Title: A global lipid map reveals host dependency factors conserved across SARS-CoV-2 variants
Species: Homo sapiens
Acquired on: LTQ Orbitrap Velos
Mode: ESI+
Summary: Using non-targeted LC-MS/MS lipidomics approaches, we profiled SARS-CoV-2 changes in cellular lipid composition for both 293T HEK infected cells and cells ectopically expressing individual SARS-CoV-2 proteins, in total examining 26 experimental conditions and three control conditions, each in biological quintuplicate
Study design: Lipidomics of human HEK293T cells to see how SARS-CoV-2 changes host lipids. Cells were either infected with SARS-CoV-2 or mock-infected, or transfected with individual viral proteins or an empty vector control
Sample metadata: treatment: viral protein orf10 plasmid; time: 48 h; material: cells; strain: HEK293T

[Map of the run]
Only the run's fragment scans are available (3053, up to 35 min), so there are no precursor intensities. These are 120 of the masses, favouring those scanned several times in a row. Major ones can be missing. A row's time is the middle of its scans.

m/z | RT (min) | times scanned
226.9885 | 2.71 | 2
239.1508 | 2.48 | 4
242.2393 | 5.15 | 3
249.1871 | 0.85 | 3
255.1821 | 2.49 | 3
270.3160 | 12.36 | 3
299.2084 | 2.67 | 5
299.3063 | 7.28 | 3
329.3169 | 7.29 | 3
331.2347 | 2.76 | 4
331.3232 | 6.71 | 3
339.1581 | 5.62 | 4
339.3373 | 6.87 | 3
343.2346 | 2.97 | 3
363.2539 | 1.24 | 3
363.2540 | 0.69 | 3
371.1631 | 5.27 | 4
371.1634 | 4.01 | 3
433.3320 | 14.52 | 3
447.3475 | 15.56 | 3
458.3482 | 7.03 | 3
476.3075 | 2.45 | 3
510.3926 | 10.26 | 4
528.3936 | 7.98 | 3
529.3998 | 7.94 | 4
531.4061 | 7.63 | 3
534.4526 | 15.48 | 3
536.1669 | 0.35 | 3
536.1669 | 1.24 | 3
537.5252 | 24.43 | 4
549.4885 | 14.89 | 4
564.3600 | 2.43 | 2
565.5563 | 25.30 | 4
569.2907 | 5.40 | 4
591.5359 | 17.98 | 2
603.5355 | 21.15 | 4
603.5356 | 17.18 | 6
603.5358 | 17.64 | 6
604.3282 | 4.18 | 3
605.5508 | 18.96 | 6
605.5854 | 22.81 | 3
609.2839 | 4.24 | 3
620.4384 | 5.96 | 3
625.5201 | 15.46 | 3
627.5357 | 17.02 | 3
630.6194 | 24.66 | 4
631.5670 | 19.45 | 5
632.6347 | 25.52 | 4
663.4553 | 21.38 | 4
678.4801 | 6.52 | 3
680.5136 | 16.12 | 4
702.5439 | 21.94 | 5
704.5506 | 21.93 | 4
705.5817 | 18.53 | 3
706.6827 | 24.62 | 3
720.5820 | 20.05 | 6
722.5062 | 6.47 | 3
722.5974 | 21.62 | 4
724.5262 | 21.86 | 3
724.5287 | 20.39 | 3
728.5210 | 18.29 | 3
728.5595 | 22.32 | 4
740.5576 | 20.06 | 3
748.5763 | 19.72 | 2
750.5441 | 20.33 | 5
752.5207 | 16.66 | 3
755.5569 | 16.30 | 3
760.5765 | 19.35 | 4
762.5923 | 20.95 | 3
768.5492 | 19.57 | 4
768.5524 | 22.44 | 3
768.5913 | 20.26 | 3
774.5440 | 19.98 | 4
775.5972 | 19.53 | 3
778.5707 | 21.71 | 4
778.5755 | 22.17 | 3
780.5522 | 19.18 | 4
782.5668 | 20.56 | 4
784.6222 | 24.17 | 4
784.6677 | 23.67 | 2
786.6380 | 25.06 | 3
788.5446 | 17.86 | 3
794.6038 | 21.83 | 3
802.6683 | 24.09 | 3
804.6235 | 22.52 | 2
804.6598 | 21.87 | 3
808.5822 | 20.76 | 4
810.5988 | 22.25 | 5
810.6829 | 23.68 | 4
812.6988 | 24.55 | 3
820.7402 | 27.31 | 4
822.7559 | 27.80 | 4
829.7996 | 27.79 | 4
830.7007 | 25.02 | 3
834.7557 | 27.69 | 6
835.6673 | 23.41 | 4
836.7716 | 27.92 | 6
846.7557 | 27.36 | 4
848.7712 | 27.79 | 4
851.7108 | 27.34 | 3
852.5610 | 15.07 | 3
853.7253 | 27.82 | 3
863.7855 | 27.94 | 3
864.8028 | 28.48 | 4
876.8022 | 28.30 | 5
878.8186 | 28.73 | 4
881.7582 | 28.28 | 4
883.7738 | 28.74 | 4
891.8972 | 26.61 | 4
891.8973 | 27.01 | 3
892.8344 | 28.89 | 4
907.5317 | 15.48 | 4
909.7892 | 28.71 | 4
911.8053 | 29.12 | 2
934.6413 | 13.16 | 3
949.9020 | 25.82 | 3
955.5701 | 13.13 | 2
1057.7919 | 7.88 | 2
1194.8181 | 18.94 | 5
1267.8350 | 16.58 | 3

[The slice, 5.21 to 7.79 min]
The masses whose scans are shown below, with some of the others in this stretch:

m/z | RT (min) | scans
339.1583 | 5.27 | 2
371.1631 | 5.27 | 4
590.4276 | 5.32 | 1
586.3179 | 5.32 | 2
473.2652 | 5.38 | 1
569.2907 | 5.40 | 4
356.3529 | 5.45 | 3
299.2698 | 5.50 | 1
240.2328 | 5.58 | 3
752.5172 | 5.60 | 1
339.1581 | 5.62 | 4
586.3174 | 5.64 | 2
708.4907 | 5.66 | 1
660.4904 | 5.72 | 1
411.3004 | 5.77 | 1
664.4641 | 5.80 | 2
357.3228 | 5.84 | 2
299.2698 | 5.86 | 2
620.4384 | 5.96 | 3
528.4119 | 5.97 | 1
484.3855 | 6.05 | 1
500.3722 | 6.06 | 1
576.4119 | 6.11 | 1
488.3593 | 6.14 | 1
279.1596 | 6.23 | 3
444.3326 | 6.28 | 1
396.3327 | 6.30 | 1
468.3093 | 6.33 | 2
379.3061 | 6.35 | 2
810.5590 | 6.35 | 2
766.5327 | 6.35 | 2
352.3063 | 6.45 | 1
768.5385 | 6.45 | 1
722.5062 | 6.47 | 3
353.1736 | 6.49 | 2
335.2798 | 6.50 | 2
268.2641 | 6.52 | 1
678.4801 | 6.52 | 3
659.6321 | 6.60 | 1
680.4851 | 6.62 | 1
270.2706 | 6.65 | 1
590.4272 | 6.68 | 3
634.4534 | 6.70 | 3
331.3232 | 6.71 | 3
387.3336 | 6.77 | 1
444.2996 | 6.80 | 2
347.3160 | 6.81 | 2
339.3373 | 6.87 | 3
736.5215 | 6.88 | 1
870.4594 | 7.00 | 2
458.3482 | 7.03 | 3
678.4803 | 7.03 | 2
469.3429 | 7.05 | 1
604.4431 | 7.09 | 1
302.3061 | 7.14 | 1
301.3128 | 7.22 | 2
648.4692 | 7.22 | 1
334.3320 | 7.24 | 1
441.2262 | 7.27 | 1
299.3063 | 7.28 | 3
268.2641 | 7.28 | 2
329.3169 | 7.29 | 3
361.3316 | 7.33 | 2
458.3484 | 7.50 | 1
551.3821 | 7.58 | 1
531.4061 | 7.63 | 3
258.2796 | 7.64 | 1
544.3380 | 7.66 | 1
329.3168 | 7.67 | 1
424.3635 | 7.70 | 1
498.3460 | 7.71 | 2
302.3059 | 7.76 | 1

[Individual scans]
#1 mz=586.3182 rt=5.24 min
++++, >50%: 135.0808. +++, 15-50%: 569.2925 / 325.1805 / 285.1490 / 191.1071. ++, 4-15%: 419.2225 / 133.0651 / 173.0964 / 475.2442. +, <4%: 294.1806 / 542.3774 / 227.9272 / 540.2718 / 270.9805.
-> [M+NH4]+ of C36H40O6; a weak lead is CC(C)(c1ccc(O)cc1)c1ccc(OCC(O)COc2ccc(C(C)(C)c3ccc(OCC4CO4)cc3)cc2)cc1 or something close to it. Estimated probability 0.50.
Peak formulas, by exact mass: m/z 569.2925 C36H41O6+ (loss of NH3); m/z 419.2225 C27H31O4+ (loss of C9H13NO2); m/z 325.1805 C21H25O3+; m/z 285.1490 C18H21O3+; m/z 191.1071 C12H15O2+; m/z 173.0964 C12H13O+; m/z 135.0808 C9H11O+; m/z 133.0651 C9H9O+
Chance of each structure for C36H40O6 [M+NH4]+: CC(C)(c1ccc(O)cc1)c1ccc(OCC(O)COc2ccc(C(C)(C)c3ccc(OCC4CO4)cc3)cc2)cc1 0.39; CC1(C)c2ccc(cc2)OCC(O)COc2ccc(cc2)C(C)(C)c2ccc(cc2)OCC(O)COc2ccc1cc2 0.32; not listed 0.29

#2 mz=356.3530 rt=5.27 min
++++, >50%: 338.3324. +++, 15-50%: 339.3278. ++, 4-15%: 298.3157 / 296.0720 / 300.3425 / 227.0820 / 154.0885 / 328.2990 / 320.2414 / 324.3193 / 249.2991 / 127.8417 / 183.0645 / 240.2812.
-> Composition C22H46NO2+; not identified further. Much of the strong signal is not assigned to this ion.

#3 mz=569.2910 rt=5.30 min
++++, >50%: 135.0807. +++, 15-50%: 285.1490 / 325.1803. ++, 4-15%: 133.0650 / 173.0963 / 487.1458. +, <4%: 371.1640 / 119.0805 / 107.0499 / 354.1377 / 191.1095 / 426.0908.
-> Comes out with scan 1, and together they fit one molecule, C36H40O6, as [M+NH4]+ there and [M+H]+ here. [M+H]+ of C36H40O6; a weak lead is CC(C)(c1ccc(O)cc1)c1ccc(OCC(O)COc2ccc(C(C)(C)c3ccc(OCC4CO4)cc3)cc2)cc1 or something close to it. Estimated probability 0.51.
Peak formulas, by exact mass: m/z 325.1803 C21H25O3+; m/z 285.1490 C18H21O3+; m/z 173.0963 C12H13O+; m/z 135.0807 C9H11O+; m/z 133.0650 C9H9O+

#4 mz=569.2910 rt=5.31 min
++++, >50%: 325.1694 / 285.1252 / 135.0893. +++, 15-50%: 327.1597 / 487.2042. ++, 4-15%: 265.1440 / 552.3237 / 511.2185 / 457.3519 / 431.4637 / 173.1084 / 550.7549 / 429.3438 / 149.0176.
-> Appears at about the same time as scan 1, and together they fit one molecule, C36H40O6, as [M+NH4]+ there and [M+H]+ here. So this ion is probably C36H41O6+.

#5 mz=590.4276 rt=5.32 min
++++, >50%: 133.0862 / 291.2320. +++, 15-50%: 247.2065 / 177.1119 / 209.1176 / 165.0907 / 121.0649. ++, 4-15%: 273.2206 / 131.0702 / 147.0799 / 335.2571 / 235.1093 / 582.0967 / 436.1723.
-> [M+NH4]+ of C31H56O9; a weak lead is CCCCCCCCCc1ccc(OCCOCCOCCOCCOCCOCCOCCOCCO)cc1 or something close to it. Estimated probability 0.52.
Peak formulas, by exact mass: m/z 291.2320 C19H31O2+; m/z 247.2065 C17H27O+; m/z 209.1176 C12H17O3+; m/z 165.0907 C10H13O2+; m/z 147.0799 C10H11O+; m/z 131.0702 C6H11O3+; m/z 121.0649 C8H9O+
Chance of each structure for C31H56O9 [M+NH4]+: CCCCCCCCCc1ccc(OCCOCCOCCOCCOCCOCCOCCOCCO)cc1 0.29; CCC(C)CCC(CC)c1ccc(OCCOCCOCCOCCOCCOCCOCCOCCO)cc1 0.04; CCCCCCC(C)(C)c1ccc(OCCOCCOCCOCCOCCOCCOCCOCCO)cc1 0.04; CCCCC(CCCC)c1ccc(OCCOCCOCCOCCOCCOCCOCCOCCO)cc1 0.03; not listed 0.60

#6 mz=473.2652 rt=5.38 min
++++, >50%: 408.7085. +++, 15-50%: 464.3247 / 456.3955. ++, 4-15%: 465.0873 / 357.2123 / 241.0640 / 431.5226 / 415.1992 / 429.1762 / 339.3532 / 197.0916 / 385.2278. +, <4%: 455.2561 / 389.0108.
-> Ion formula probably C26H37N2O6+. This scan alone may not settle the call. Much of the strong signal is not assigned to this ion.

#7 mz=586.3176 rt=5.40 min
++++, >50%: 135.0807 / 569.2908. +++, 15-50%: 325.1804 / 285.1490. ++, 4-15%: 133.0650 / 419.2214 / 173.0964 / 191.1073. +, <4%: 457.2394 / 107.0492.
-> [M+NH4]+ of C36H40O6; a weak lead is CC(C)(c1ccc(O)cc1)c1ccc(OCC(O)COc2ccc(C(C)(C)c3ccc(OCC4CO4)cc3)cc2)cc1 or something close to it. Estimated probability 0.50.
Peak formulas, by exact mass: m/z 569.2908 C36H41O6+ (loss of NH3); m/z 419.2214 C27H31O4+ (loss of C9H13NO2); m/z 325.1804 C21H25O3+; m/z 285.1490 C18H21O3+; m/z 191.1073 C12H15O2+; m/z 173.0964 C12H13O+; m/z 135.0807 C9H11O+; m/z 133.0650 C9H9O+
Chance of each structure for C36H40O6 [M+NH4]+: CC(C)(c1ccc(O)cc1)c1ccc(OCC(O)COc2ccc(C(C)(C)c3ccc(OCC4CO4)cc3)cc2)cc1 0.39; CC1(C)c2ccc(cc2)OCC(O)COc2ccc(cc2)C(C)(C)c2ccc(cc2)OCC(O)COc2ccc1cc2 0.32; not listed 0.29

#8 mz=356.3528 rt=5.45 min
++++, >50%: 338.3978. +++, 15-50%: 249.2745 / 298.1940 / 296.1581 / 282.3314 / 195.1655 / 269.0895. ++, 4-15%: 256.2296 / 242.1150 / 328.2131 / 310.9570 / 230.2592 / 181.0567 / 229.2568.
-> Composition C22H46NO2+; not identified further. Much of the strong signal is not assigned to this ion.

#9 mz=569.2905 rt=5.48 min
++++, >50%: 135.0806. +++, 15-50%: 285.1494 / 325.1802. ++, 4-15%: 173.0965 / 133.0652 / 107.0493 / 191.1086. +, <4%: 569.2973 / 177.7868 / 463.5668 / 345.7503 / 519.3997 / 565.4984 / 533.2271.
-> This mass peaks at the same time as that of scan 1, and together they fit one molecule, C36H40O6, as [M+NH4]+ there and [M+H]+ here. [M+H]+ of C36H40O6; a weak lead is CC(C)(c1ccc(O)cc1)c1ccc(OCC(O)COc2ccc(C(C)(C)c3ccc(OCC4CO4)cc3)cc2)cc1 or something close to it. Estimated probability 0.51. Class: Benzene and substituted derivatives.
Peak formulas, by exact mass: m/z 569.2973 C36H41O6+ precursor; m/z 325.1802 C21H25O3+; m/z 285.1494 C18H21O3+; m/z 173.0965 C12H13O+; m/z 135.0806 C9H11O+; m/z 133.0652 C9H9O+; m/z 107.0493 C7H7O+

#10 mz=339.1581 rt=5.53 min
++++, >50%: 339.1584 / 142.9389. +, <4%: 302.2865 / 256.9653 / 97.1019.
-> Ion formula probably C21H23O4+. May be an in-source fragment.

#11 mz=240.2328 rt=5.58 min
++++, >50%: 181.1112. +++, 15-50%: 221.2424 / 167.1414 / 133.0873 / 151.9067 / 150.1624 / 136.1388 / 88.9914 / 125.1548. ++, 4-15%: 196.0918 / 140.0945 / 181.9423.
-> Ion formula probably C15H30NO+. This scan alone may not settle the call. Much of the strong signal is not assigned to this ion.

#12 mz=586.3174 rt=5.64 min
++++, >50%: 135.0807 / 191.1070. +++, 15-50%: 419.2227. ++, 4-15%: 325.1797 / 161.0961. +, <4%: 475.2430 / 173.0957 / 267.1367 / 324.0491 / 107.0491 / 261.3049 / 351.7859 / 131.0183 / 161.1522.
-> [M+NH4]+ of C36H40O6; best candidate, uncertain: CC(C)(c1ccc(O)cc1)c1ccc(OCC(O)COc2ccc(C(C)(C)c3ccc(OCC4CO4)cc3)cc2)cc1. Estimated probability 0.57.
Peak formulas, by exact mass: m/z 419.2227 C27H31O4+ (loss of C9H13NO2); m/z 325.1797 C21H25O3+; m/z 191.1070 C12H15O2+; m/z 161.0961 C11H13O+; m/z 135.0807 C9H11O+
Chance of each structure for C36H40O6 [M+NH4]+: CC(C)(c1ccc(O)cc1)c1ccc(OCC(O)COc2ccc(C(C)(C)c3ccc(OCC4CO4)cc3)cc2)cc1 0.57; CC1(C)c2ccc(cc2)OCC(O)COc2ccc(cc2)C(C)(C)c2ccc(cc2)OCC(O)COc2ccc1cc2 0.12; not listed 0.31

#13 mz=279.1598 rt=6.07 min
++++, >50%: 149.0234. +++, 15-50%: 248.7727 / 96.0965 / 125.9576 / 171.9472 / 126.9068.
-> C16H23O4+; most likely C16H22O4 as [M+H]+. No structure assigned. Estimated probability 0.87. Class: Benzene and substituted derivatives.
Peak formulas, by exact mass: m/z 149.0234 C8H5O3+ (loss of C8H18O)
Chance of each structure for C16H22O4 [M+H]+: Octyl hydrogen phthalate, CCCCCCCCOC(=O)c1ccccc1C(=O)O 0.18; Dibutyl phthalate, CCCCOC(=O)c1ccccc1C(=O)OCCCC 0.05; Diisobutyl phthalate, CC(C)COC(=O)c1ccccc1C(=O)OCC(C)C 0.05; not listed 0.72

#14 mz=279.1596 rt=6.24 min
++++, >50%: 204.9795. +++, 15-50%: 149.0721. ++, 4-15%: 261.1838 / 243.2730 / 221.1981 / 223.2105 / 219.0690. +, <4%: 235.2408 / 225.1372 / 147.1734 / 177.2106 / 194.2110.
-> Composition C16H23O4+; not identified further. This scan alone may not settle the call. Much of the strong signal is not assigned to this ion.

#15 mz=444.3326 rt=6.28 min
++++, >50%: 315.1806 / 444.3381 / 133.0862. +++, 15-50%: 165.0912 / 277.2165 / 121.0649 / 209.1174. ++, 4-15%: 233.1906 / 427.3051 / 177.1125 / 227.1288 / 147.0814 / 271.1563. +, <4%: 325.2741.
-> [M+NH4]+ of C24H42O6, probably CC(C)(C)CC(C)(C)c1ccc(OCCOCCOCCOCCOCCO)cc1. Estimated probability 0.71. Class: Benzene and substituted derivatives.
Peak formulas, by exact mass: m/z 444.3381 C24H46NO6+ precursor; m/z 427.3051 C24H43O6+ (loss of NH3); m/z 315.1806 C16H27O6+ (*c1ccc(OCCOCCOCCOCCOCCO)cc1); m/z 233.1906 C16H25O+ (*CCOc1ccc(C(C)(C)CC(C)(C)C)cc1); m/z 227.1288 C12H19O4+; m/z 209.1174 C12H17O3+; m/z 165.0912 C10H13O2+; m/z 147.0814 C10H11O+; m/z 121.0649 C8H9O+
Chance of each structure for C24H42O6 [M+NH4]+: CC(C)(C)CC(C)(C)c1ccc(OCCOCCOCCOCCOCCO)cc1 0.71; CCCCCC(C)(C)c1ccc(OCCOCCOCCOCCOCCO)cc1 0.04; not listed 0.25

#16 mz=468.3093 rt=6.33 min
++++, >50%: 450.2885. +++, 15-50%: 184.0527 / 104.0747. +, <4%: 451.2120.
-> Ion formula probably C22H47NO7P+. Much of the strong signal is not assigned to this ion.

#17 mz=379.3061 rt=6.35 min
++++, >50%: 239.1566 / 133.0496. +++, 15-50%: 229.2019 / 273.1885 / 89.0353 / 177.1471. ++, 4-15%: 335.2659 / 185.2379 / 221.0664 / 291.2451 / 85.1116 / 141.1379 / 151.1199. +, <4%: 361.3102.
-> Composition C20H43O6+; not identified further. This scan alone may not settle the call. Much of the strong signal is not assigned to this ion.

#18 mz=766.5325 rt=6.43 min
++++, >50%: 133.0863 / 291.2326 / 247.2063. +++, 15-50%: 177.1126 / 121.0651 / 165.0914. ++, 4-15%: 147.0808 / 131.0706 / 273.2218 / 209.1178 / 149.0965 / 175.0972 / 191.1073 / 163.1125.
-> [M+NH4]+ of C39H72O13; a weak lead is CCCCCCCCCc1ccc(OCCOCCOCCOCCOCCOCCOCCOCCOCCOCCOCCOCCO)cc1 or something close to it. Estimated probability 0.53.
Peak formulas, by exact mass: m/z 291.2326 C19H31O2+; m/z 273.2218 C19H29O+; m/z 247.2063 C17H27O+; m/z 209.1178 C12H17O3+; m/z 191.1073 C12H15O2+; m/z 177.1126 C8H17O4+; m/z 175.0972 C8H15O4+; m/z 165.0914 C10H13O2+; m/z 163.1125 C11H15O+; m/z 149.0965 C10H13O+; m/z 147.0808 C10H11O+; m/z 133.0863 C6H13O3+; m/z 131.0706 C6H11O3+; m/z 121.0651 C8H9O+
Chance of each structure for C39H72O13 [M+NH4]+: CCCCCCCCCc1ccc(OCCOCCOCCOCCOCCOCCOCCOCCOCCOCCOCCOCCO)cc1 0.36; CCC(C)CCC(CC)c1ccc(OCCOCCOCCOCCOCCOCCOCCOCCOCCOCCOCCOCCO)cc1 0.04; CCCCCCC(C)(C)c1ccc(OCCOCCOCCOCCOCCOCCOCCOCCOCCOCCOCCOCCO)cc1 0.03; not listed 0.57

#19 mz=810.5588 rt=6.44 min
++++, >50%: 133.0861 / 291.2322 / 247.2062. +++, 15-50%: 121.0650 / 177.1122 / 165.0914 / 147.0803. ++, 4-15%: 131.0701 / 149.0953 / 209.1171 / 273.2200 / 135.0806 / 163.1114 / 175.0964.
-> [M+NH4]+ of C41H76O14; a weak lead is CCCCCCCCCc1ccc(OCCOCCOCCOCCOCCOCCOCCOCCOCCOCCOCCOCCOCCO)cc1 or something close to it. Estimated probability 0.52.
Peak formulas, by exact mass: m/z 291.2322 C19H31O2+; m/z 247.2062 C17H27O+; m/z 209.1171 C12H17O3+; m/z 177.1122 C8H17O4+; m/z 175.0964 C8H15O4+; m/z 165.0914 C10H13O2+; m/z 163.1114 C11H15O+; m/z 147.0803 C10H11O+; m/z 135.0806 C9H11O+; m/z 133.0861 C6H13O3+; m/z 131.0701 C6H11O3+; m/z 121.0650 C8H9O+
Chance of each structure for C41H76O14 [M+NH4]+: CCCCCCCCCc1ccc(OCCOCCOCCOCCOCCOCCOCCOCCOCCOCCOCCOCCOCCO)cc1 0.38; CCC(C)CCC(CC)c1ccc(OCCOCCOCCOCCOCCOCCOCCOCCOCCOCCOCCOCCOCCO)cc1 0.06; CCCCCCC(C)(C)c1ccc(OCCOCCOCCOCCOCCOCCOCCOCCOCCOCCOCCOCCOCCO)cc1 0.05; CCCCCC(C)(CC)c1ccc(OCCOCCOCCOCCOCCOCCOCCOCCOCCOCCOCCOCCOCCO)cc1 0.04; not listed 0.47

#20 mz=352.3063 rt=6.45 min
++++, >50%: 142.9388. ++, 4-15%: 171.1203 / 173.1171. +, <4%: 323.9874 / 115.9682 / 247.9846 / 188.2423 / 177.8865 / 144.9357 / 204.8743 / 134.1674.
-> Ion formula probably C18H42NO5+. Another ion of the same compound would help confirm this. Much of the strong signal is not assigned to this ion.

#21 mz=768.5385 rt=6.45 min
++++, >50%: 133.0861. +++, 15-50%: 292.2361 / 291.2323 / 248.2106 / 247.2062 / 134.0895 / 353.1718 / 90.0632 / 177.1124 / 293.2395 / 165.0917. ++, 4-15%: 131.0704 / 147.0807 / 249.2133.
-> [M+NH4]+ of C39H72O13; a weak lead is CCCCCCCCCc1ccc(OCCOCCOCCOCCOCCOCCOCCOCCOCCOCCOCCOCCO)cc1 or something close to it. What was isolated is the M+2 isotope of that ion. Estimated probability 0.51.

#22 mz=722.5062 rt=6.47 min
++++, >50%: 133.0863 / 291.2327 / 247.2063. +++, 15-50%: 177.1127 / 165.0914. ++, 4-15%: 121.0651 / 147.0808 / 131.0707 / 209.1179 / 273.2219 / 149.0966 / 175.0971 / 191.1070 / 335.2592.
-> [M+NH4]+ of C37H68O12; a weak lead is CCCCCCCCCc1ccc(OCCOCCOCCOCCOCCOCCOCCOCCOCCOCCOCCO)cc1 or something close to it. Estimated probability 0.53. Class: Phenol ethers.
Peak formulas, by exact mass: m/z 335.2592 C21H35O3+; m/z 291.2327 C19H31O2+; m/z 273.2219 C19H29O+; m/z 247.2063 C17H27O+; m/z 209.1179 C12H17O3+; m/z 191.1070 C12H15O2+; m/z 177.1127 C8H17O4+; m/z 175.0971 C8H15O4+; m/z 165.0914 C10H13O2+; m/z 149.0966 C10H13O+; m/z 147.0808 C10H11O+; m/z 133.0863 C6H13O3+; m/z 131.0707 C6H11O3+; m/z 121.0651 C8H9O+
Chance of each structure for C37H68O12 [M+NH4]+: CCCCCCCCCc1ccc(OCCOCCOCCOCCOCCOCCOCCOCCOCCOCCOCCO)cc1 0.39; CCCCCCC(C)(C)c1ccc(OCCOCCOCCOCCOCCOCCOCCOCCOCCOCCOCCO)cc1 0.05; CCC(C)CCC(CC)c1ccc(OCCOCCOCCOCCOCCOCCOCCOCCOCCOCCOCCO)cc1 0.05; CCCCCC(C)(CC)c1ccc(OCCOCCOCCOCCOCCOCCOCCOCCOCCOCCOCCO)cc1 0.04; not listed 0.47

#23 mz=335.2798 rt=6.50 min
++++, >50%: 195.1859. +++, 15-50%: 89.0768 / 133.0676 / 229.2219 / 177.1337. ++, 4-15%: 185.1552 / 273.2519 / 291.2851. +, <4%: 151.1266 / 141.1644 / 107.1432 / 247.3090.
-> Composition C18H39O5+; not identified further. This scan alone may not settle the call. Much of the strong signal is not assigned to this ion.

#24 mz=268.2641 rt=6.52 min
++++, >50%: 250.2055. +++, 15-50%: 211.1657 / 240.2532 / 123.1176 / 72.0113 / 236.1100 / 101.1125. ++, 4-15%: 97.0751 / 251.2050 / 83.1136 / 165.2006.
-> Ion formula probably C17H34NO+. This scan alone may not settle the call. Much of the strong signal is not assigned to this ion.

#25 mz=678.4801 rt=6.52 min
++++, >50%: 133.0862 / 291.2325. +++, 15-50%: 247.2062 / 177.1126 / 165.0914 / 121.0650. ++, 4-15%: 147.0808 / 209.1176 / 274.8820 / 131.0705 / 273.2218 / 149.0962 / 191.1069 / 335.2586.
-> [M+NH4]+ of C35H64O11; a weak lead is CCCCCCCCCc1ccc(OCCOCCOCCOCCOCCOCCOCCOCCOCCOCCO)cc1 or something close to it. Estimated probability 0.53.
Peak formulas, by exact mass: m/z 335.2586 C21H35O3+; m/z 291.2325 C19H31O2+; m/z 273.2218 C19H29O+; m/z 247.2062 C17H27O+; m/z 209.1176 C12H17O3+; m/z 191.1069 C12H15O2+; m/z 177.1126 C8H17O4+; m/z 165.0914 C10H13O2+; m/z 149.0962 C10H13O+; m/z 147.0808 C10H11O+; m/z 133.0862 C6H13O3+; m/z 131.0705 C6H11O3+; m/z 121.0650 C8H9O+
Chance of each structure for C35H64O11 [M+NH4]+: CCCCCCCCCc1ccc(OCCOCCOCCOCCOCCOCCOCCOCCOCCOCCO)cc1 0.34; CC(C)CC(C)CC(C)c1ccc(OCCOCCOCCOCCOCCOCCOCCOCCOCCOCCO)cc1 0.06; CCC(C)CCC(CC)c1ccc(OCCOCCOCCOCCOCCOCCOCCOCCOCCOCCO)cc1 0.06; CCCCCCC(C)(C)c1ccc(OCCOCCOCCOCCOCCOCCOCCOCCOCCOCCO)cc1 0.04; CC(C)CCCCCCc1ccc(OCCOCCOCCOCCOCCOCCOCCOCCOCCOCCO)cc1 0.03; not listed 0.47

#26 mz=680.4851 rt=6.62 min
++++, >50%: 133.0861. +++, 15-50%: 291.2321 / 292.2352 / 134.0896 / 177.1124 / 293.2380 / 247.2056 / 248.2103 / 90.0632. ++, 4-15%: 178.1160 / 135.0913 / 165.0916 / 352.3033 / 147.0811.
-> Ion formula probably C35H68NO11+. What was isolated is the M+2 isotope of that ion. Estimated probability 0.72.

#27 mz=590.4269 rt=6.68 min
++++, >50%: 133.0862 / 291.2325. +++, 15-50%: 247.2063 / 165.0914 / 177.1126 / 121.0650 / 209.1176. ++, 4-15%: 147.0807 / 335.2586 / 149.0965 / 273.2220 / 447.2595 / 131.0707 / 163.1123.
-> [M+NH4]+ of C31H56O9; a weak lead is CCCCCCCCCc1ccc(OCCOCCOCCOCCOCCOCCOCCOCCO)cc1 or something close to it. Estimated probability 0.52.
Peak formulas, by exact mass: m/z 447.2595 C22H39O9+ (loss of C9H21N); m/z 291.2325 C19H31O2+; m/z 273.2220 C19H29O+; m/z 247.2063 C17H27O+; m/z 209.1176 C12H17O3+; m/z 165.0914 C10H13O2+; m/z 163.1123 C11H15O+; m/z 149.0965 C10H13O+; m/z 147.0807 C10H11O+; m/z 131.0707 C6H11O3+; m/z 121.0650 C8H9O+
Chance of each structure for C31H56O9 [M+NH4]+: CCCCCCCCCc1ccc(OCCOCCOCCOCCOCCOCCOCCOCCO)cc1 0.32; CCCCCCC(C)(C)c1ccc(OCCOCCOCCOCCOCCOCCOCCOCCO)cc1 0.06; CCC(C)CCC(CC)c1ccc(OCCOCCOCCOCCOCCOCCOCCOCCO)cc1 0.04; CCCCC(CCCC)c1ccc(OCCOCCOCCOCCOCCOCCOCCOCCO)cc1 0.04; CCCCCC(C)(CC)c1ccc(OCCOCCOCCOCCOCCOCCOCCOCCO)cc1 0.03; not listed 0.51

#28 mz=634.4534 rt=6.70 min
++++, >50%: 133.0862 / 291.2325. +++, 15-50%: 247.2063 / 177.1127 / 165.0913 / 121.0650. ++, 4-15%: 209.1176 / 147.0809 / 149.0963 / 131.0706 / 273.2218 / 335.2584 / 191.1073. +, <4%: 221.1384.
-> [M+NH4]+ of C33H60O10; best candidate, uncertain: Nonoxynol-9, CCCCCCCCCc1ccc(OCCOCCOCCOCCOCCOCCOCCOCCOCCO)cc1. Estimated probability 0.52. Class: Phenol ethers.
Peak formulas, by exact mass: m/z 335.2584 C21H35O3+; m/z 291.2325 C19H31O2+; m/z 273.2218 C19H29O+; m/z 247.2063 C17H27O+; m/z 209.1176 C12H17O3+; m/z 191.1073 C12H15O2+; m/z 177.1127 C8H17O4+; m/z 165.0913 C10H13O2+; m/z 149.0963 C10H13O+; m/z 147.0809 C10H11O+; m/z 133.0862 C6H13O3+; m/z 131.0706 C6H11O3+; m/z 121.0650 C8H9O+
Chance of each structure for C33H60O10 [M+NH4]+: Nonoxynol-9, CCCCCCCCCc1ccc(OCCOCCOCCOCCOCCOCCOCCOCCOCCO)cc1 0.52; CCC(C)CCC(CC)c1ccc(OCCOCCOCCOCCOCCOCCOCCOCCOCCO)cc1 0.07; CCC(C)CC(C)(CC)c1ccc(OCCOCCOCCOCCOCCOCCOCCOCCOCCO)cc1 0.06; CCCCCCC(C)(C)c1ccc(OCCOCCOCCOCCOCCOCCOCCOCCOCCO)cc1 0.05; not listed 0.30

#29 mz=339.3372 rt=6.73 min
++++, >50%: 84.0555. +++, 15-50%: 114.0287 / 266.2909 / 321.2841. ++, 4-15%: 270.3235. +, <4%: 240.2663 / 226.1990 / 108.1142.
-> Ion formula probably C21H43N2O+. This scan alone may not settle the call.

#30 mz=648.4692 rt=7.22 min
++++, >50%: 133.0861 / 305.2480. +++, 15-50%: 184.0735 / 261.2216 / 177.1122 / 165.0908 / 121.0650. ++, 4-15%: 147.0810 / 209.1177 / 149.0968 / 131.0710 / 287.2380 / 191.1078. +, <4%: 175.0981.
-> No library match. Formula: undetermined. Fragments with one fitting formula: 149.0968 C10H13O+, 133.0861 C6H13O3+, 131.0710 C6H11O3+, 121.0650 C8H9O+. Commonly read as 133.0861 (polyethylene glycol unit), though other structures fit.

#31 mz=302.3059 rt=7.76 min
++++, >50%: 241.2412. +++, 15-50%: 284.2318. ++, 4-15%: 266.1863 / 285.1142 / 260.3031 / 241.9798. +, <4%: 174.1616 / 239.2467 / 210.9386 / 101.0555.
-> Composition C18H40NO2+; not identified further. Estimated probability 0.96.

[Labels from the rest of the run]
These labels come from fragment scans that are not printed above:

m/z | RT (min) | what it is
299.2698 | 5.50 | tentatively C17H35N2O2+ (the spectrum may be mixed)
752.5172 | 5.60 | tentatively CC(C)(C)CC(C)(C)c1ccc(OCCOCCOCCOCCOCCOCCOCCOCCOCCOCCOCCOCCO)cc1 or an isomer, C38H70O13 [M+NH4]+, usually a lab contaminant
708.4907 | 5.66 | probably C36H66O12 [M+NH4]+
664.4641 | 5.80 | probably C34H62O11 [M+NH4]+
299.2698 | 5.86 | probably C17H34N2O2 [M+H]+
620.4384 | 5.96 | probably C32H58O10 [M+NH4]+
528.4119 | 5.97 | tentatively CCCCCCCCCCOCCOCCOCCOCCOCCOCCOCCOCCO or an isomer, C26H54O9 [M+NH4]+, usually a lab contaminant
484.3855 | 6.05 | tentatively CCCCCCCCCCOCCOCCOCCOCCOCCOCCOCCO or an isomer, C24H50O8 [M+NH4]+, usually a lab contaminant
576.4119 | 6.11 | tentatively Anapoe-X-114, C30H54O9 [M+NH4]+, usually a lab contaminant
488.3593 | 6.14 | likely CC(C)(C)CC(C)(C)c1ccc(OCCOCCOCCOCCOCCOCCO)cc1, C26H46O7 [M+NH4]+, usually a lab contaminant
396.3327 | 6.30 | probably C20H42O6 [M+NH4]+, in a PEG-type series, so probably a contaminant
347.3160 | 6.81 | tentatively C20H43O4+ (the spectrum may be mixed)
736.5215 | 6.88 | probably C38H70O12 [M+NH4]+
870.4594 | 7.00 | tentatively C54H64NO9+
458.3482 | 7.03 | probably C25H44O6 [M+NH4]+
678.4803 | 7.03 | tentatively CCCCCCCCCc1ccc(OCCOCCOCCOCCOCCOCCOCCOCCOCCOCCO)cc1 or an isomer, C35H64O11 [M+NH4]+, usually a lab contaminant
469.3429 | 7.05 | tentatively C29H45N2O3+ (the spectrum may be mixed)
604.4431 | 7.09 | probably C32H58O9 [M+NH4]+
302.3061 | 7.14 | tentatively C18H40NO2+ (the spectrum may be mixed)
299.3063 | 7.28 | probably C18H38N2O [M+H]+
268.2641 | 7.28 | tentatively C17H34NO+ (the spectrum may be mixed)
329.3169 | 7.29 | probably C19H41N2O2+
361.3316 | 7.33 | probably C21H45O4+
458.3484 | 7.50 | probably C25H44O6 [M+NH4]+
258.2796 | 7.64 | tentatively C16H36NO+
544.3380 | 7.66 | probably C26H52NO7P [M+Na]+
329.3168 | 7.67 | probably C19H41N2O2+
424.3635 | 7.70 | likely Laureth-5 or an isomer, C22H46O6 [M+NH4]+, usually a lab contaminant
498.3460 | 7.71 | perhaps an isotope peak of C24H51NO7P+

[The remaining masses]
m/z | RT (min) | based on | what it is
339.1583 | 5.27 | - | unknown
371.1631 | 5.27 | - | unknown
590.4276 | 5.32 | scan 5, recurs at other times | tentatively CCCCCCCCCc1ccc(OCCOCCOCCOCCOCCOCCOCCOCCO)cc1 or an isomer, C31H56O9 [M+NH4]+, usually a lab contaminant (perhaps background, or a peak's tail)
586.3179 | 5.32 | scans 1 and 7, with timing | probably [M+NH4]+ of the molecule that gives 569.2907 (C36H40O6), usually a lab contaminant
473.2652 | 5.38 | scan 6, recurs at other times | tentatively C26H37N2O6+ (the spectrum may be mixed) (perhaps background, or a peak's tail)
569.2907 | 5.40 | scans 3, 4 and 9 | tentatively CC(C)(c1ccc(O)cc1)c1ccc(OCC(O)COc2ccc(C(C)(C)c3ccc(OCC4CO4)cc3)cc2)cc1 or an isomer, C36H40O6 [M+H]+, usually a lab contaminant
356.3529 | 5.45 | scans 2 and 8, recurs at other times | probably C22H46NO2+ (the spectrum may be mixed) (perhaps background, or a peak's tail)
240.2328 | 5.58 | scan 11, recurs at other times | tentatively C15H30NO+ (the spectrum may be mixed) (perhaps background, or a peak's tail)
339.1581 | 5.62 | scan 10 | tentatively C21H23O4+
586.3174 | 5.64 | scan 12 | tentatively CC(C)(c1ccc(O)cc1)c1ccc(OCC(O)COc2ccc(C(C)(C)c3ccc(OCC4CO4)cc3)cc2)cc1, C36H40O6 [M+NH4]+, usually a lab contaminant
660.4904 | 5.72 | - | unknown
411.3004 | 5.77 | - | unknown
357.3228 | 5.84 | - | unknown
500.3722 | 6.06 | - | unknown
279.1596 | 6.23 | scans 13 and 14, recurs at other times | probably C16H22O4 [M+H]+ (perhaps background, or a peak's tail)
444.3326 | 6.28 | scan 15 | likely CC(C)(C)CC(C)(C)c1ccc(OCCOCCOCCOCCOCCO)cc1, C24H42O6 [M+NH4]+, usually a lab contaminant
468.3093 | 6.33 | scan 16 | tentatively C22H47NO7P+ (the spectrum may be mixed)
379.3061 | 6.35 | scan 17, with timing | probably [M+H]+ of the molecule that gives 396.3327 (C20H42O6), in a PEG-type series, so probably a contaminant
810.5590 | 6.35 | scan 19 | tentatively CCCCCCCCCc1ccc(OCCOCCOCCOCCOCCOCCOCCOCCOCCOCCOCCOCCOCCO)cc1 or an isomer, C41H76O14 [M+NH4]+, usually a lab contaminant
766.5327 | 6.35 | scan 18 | tentatively CCCCCCCCCc1ccc(OCCOCCOCCOCCOCCOCCOCCOCCOCCOCCOCCOCCO)cc1 or an isomer, C39H72O13 [M+NH4]+, usually a lab contaminant
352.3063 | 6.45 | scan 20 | tentatively C18H42NO5+ (the spectrum may be mixed), in a PEG-type series, so probably a contaminant
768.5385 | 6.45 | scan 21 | perhaps an isotope peak of C39H76NO13+
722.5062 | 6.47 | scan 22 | tentatively CCCCCCCCCc1ccc(OCCOCCOCCOCCOCCOCCOCCOCCOCCOCCOCCO)cc1 or an isomer, C37H68O12 [M+NH4]+, usually a lab contaminant
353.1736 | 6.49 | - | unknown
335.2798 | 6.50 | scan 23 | probably C18H39O5+ (the spectrum may be mixed)
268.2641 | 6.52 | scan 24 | tentatively C17H34NO+ (the spectrum may be mixed)
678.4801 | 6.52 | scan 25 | tentatively CCCCCCCCCc1ccc(OCCOCCOCCOCCOCCOCCOCCOCCOCCOCCO)cc1 or an isomer, C35H64O11 [M+NH4]+, usually a lab contaminant
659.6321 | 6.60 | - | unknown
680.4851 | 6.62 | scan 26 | perhaps an isotope peak of C35H68NO11+
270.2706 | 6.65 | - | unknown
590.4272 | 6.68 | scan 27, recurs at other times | tentatively CCCCCCCCCc1ccc(OCCOCCOCCOCCOCCOCCOCCOCCO)cc1 or an isomer, C31H56O9 [M+NH4]+, usually a lab contaminant (perhaps background, or a peak's tail)
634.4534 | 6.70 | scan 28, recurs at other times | tentatively Nonoxynol-9, C33H60O10 [M+NH4]+, usually a lab contaminant (perhaps background, or a peak's tail)
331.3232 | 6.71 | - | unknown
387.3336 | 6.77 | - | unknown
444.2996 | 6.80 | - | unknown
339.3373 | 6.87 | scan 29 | tentatively C21H43N2O+
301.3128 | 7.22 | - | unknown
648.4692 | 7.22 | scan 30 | unknown
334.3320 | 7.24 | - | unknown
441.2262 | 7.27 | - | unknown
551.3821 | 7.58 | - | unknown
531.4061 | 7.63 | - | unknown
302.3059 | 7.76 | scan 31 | C18H40NO2+

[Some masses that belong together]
- At 5.40 min, 2 masses probably come from one molecule, tentatively CC(C)(c1ccc(O)cc1)c1ccc(OCC(O)COc2ccc(C(C)(C)c3ccc(OCC4CO4)cc3)cc2)cc1 or an isomer (C36H40O6), usually a lab contaminant: 569.2907 [M+H]+ and 586.3179 [M+NH4]+.
- At 6.30 min, 2 masses probably come from one molecule, C20H42O6, in a PEG-type series, so probably a contaminant: 396.3327 [M+NH4]+ and 379.3061 [M+H]+.